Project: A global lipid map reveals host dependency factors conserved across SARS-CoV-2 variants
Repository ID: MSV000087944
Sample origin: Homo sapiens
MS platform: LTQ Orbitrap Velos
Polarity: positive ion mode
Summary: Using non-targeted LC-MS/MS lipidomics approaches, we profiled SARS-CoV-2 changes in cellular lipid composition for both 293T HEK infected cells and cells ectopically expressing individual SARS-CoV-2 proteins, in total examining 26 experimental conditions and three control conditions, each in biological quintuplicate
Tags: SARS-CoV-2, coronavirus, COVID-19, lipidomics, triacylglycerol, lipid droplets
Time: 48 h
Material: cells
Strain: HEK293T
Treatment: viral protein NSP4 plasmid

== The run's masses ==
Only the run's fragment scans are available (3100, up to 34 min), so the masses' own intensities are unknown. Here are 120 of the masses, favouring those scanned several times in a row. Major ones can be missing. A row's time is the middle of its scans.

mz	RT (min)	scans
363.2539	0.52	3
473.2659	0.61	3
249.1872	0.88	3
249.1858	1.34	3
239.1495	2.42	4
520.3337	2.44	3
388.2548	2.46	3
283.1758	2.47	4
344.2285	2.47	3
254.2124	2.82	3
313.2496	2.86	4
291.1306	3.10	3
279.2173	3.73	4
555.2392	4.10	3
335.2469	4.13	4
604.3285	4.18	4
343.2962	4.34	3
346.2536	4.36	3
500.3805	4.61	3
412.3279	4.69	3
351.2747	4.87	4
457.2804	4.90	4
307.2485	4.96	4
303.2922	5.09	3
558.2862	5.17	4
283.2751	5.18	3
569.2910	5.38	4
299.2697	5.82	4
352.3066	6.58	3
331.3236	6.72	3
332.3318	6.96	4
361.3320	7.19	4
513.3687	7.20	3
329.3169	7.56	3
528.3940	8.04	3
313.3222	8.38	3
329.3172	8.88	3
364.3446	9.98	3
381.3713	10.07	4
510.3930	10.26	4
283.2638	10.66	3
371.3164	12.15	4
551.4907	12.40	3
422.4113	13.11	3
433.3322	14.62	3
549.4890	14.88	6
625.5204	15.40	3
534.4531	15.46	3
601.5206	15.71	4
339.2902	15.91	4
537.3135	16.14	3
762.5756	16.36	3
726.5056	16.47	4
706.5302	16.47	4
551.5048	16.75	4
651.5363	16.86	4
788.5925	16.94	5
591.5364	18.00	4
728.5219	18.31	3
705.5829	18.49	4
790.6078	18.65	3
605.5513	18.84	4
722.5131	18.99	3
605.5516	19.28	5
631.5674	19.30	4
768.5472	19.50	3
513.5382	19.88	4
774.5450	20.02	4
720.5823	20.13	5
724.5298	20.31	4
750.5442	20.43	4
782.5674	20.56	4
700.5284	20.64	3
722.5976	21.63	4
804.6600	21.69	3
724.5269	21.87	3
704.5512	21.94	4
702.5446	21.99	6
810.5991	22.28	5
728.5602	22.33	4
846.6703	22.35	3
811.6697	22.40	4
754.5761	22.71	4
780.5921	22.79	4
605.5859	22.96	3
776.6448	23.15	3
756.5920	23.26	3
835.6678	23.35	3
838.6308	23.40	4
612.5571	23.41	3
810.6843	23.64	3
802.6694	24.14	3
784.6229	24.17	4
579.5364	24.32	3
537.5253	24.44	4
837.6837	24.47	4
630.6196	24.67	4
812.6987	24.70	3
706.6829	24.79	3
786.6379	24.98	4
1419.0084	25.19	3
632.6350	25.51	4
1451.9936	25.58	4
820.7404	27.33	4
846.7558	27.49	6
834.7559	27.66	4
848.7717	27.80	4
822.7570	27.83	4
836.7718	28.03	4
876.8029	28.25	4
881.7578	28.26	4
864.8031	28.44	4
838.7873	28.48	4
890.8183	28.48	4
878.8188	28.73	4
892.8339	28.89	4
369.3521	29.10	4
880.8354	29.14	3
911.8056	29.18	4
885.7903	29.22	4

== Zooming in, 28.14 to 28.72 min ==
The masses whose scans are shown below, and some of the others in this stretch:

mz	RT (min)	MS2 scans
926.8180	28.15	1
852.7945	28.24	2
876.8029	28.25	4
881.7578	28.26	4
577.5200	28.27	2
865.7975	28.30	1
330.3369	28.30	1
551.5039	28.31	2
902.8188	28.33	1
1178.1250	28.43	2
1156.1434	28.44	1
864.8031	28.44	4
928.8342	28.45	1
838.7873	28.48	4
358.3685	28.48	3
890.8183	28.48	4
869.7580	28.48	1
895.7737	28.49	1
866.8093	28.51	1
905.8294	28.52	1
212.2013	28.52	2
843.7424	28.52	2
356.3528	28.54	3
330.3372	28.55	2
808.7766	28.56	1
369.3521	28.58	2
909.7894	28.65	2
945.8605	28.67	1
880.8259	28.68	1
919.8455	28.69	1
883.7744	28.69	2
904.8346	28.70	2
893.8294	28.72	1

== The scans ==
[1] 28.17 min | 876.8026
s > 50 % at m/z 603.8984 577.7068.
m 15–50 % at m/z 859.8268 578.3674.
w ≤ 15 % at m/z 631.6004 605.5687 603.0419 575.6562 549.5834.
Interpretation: Best ion formula, uncertain: C55H106NO6+. Some main peaks are unassigned, so the spectrum may be mixed.

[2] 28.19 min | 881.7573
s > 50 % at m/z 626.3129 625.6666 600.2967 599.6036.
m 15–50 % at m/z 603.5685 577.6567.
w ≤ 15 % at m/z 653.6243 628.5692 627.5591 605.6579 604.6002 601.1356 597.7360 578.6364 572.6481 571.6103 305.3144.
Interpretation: Ion formula C55H102NaO6+; adduct and structure open. A better scan would help confirm this.

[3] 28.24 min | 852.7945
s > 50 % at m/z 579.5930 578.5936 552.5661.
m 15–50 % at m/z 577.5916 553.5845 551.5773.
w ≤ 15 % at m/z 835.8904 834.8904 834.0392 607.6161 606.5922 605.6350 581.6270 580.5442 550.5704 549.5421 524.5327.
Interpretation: Best ion formula, uncertain: C53H104NO6+. The selected precursor is its M+2 isotope peak.

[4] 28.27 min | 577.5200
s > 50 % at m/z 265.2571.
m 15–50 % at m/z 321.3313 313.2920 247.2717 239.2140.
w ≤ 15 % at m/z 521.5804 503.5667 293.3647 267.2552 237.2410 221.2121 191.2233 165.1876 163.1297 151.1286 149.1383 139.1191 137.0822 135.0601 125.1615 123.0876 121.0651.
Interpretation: Best ion formula, uncertain: C37H69O4+. A better scan would help confirm this. Some main peaks are unassigned, so the spectrum may be mixed.

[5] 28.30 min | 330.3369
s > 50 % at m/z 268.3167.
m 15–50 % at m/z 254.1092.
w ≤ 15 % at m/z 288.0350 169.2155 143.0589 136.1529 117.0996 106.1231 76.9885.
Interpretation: Best ion formula, uncertain: C20H44NO2+. Some main peaks are unassigned, so the spectrum may be mixed.

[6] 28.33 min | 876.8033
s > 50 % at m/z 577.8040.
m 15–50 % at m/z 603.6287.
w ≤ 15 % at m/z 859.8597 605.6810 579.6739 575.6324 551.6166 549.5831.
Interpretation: Best ion formula, uncertain: C55H106NO6+.

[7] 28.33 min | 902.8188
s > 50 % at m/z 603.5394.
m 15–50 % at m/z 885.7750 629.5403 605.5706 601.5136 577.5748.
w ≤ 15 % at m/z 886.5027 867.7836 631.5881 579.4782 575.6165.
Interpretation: [M+NH4]+ of TG 54:3, C57H104O6 (rule-based lipid annotation).
Fragment ions:
629.5403 = C40H71NO4+•
631.5881 = C38H79O6+
867.7836 = C57H103O5+ (loss of H2O + NH3)

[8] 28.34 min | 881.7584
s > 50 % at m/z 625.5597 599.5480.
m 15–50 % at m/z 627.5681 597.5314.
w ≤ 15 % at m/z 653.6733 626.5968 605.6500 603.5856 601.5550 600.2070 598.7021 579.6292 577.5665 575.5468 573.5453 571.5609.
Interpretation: Ion formula C55H102NaO6+; adduct and structure open. A better scan would help confirm this.

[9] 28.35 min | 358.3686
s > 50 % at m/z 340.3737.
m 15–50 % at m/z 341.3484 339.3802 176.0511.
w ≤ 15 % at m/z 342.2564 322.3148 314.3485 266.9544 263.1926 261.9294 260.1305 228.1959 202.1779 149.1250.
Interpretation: Best ion formula, uncertain: C22H48NO2+.

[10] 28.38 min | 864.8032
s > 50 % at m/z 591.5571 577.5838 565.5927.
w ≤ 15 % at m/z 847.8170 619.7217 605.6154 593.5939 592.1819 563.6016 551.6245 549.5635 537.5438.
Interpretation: Best ion formula, uncertain: C54H106NO6+.

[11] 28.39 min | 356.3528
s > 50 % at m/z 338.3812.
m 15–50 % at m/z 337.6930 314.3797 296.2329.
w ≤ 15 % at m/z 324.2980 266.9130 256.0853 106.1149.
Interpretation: Ion formula C22H46NO2+; adduct and structure open. Some main peaks are unassigned, so the spectrum may be mixed.

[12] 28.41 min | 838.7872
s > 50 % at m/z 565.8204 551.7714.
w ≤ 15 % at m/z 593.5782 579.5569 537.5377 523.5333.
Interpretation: Ion formula C52H104NO6+; adduct and structure open. Some main peaks are unassigned, so the spectrum may be mixed.

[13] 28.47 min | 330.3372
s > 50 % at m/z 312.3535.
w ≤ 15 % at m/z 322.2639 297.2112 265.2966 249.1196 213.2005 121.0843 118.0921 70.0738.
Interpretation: Best ion formula, uncertain: C20H44NO2+. Some main peaks are unassigned, so the spectrum may be mixed.

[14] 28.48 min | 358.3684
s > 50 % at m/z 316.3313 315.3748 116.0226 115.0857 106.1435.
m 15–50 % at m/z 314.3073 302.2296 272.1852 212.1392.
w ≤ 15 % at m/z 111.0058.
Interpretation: Best ion formula, uncertain: C22H48NO2+.

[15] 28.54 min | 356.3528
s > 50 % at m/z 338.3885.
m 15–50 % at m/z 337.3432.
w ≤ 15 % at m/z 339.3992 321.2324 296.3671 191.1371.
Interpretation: Ion formula C22H46NO2+; adduct and structure open. Some main peaks are unassigned, so the spectrum may be mixed.

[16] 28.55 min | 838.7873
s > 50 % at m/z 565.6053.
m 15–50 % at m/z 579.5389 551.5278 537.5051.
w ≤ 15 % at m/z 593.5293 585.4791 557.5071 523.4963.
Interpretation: Ion formula C52H104NO6+; adduct and structure open.

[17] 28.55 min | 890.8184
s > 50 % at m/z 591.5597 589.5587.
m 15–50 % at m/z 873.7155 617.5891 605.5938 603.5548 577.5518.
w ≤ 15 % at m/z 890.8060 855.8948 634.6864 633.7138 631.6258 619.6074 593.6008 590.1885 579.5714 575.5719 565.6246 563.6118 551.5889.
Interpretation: Best ion formula, uncertain: C56H108NO6+. Estimated probability 0.64.
Fragment ions:
579.5714 = C38H75O3+
589.5587 = C39H73O3+
617.5891 = C41H77O3+

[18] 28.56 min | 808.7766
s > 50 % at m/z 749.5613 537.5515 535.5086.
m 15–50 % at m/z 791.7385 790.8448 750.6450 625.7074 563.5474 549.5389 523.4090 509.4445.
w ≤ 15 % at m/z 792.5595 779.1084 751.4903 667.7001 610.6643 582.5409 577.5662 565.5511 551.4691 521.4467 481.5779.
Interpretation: Ion formula C51H102NO5+; adduct and structure open.

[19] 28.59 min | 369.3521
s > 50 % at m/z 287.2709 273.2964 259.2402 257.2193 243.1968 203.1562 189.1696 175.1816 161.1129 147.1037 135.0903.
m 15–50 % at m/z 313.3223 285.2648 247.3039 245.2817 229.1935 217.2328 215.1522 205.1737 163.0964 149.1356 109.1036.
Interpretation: Ion formula C27H45+; adduct and structure open. A better scan would help confirm this. Some main peaks are unassigned, so the spectrum may be mixed.

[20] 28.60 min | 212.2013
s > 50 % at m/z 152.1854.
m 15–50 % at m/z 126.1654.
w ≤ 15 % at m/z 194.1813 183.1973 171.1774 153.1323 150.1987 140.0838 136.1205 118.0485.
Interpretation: Best ion formula, uncertain: C13H26NO+. Some main peaks are unassigned, so the spectrum may be mixed.

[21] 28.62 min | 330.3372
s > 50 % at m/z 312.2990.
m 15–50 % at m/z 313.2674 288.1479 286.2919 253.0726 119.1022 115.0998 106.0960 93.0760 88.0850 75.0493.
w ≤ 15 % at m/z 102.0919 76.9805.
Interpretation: Best ion formula, uncertain: C20H44NO2+. Some main peaks are unassigned, so the spectrum may be mixed.

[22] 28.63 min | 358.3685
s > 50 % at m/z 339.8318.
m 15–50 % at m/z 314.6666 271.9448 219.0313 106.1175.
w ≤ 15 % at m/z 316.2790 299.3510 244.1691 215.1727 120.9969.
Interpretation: Best ion formula, uncertain: C22H48NO2+.

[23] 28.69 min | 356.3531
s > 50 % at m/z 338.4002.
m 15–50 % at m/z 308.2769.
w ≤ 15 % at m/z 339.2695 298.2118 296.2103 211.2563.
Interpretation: Ion formula C22H46NO2+; adduct and structure open. Some main peaks are unassigned, so the spectrum may be mixed.

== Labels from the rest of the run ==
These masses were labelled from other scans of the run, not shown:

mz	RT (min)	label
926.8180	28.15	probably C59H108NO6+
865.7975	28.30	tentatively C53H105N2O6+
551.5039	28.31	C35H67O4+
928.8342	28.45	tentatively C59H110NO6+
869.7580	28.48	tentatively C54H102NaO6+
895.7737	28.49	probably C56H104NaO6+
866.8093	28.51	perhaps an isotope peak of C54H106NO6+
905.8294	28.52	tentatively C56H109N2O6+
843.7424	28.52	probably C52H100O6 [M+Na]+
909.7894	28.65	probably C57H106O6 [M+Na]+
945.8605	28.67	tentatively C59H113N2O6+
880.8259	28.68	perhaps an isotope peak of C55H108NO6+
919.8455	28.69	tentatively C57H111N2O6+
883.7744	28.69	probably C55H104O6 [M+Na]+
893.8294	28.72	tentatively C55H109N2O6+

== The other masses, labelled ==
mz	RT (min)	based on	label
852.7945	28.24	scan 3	perhaps an isotope peak of C53H104NO6+
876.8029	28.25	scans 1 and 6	tentatively C55H106NO6+ (the spectrum may be mixed)
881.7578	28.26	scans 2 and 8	probably C55H102NaO6+
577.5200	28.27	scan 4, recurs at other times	tentatively C37H69O4+ (the spectrum may be mixed) (perhaps background, or a peak's tail)
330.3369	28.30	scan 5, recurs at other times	tentatively C20H44NO2+ (the spectrum may be mixed) (perhaps background, or a peak's tail)
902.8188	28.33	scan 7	TG 54:3, C57H104O6 [M+NH4]+
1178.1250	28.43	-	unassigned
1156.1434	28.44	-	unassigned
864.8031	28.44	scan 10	tentatively C54H106NO6+
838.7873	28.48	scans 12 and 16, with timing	probably [M+NH4]+ of the molecule that gives 843.7424 (C52H100O6)
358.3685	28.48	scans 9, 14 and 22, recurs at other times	tentatively C22H48NO2+ (perhaps background, or a peak's tail)
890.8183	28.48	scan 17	tentatively C56H108NO6+
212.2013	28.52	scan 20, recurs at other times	tentatively C13H26NO+ (the spectrum may be mixed) (perhaps background, or a peak's tail)
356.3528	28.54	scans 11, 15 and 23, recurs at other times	probably C22H46NO2+ (the spectrum may be mixed) (perhaps background, or a peak's tail)
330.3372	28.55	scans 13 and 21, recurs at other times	tentatively C20H44NO2+ (the spectrum may be mixed) (perhaps background, or a peak's tail)
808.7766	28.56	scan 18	probably C51H102NO5+
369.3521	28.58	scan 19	probably C27H45+ (the spectrum may be mixed)
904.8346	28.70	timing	probably [M+NH4]+ of the molecule that gives 909.7894 (C57H106O6)

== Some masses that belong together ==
- At 28.52 min, 2 masses probably come from one molecule, C52H100O6: 843.7424 [M+Na]+ and 838.7873 [M+NH4]+.
- At 28.65 min, 2 masses probably come from one molecule, C57H106O6: 909.7894 [M+Na]+ and 904.8346 [M+NH4]+.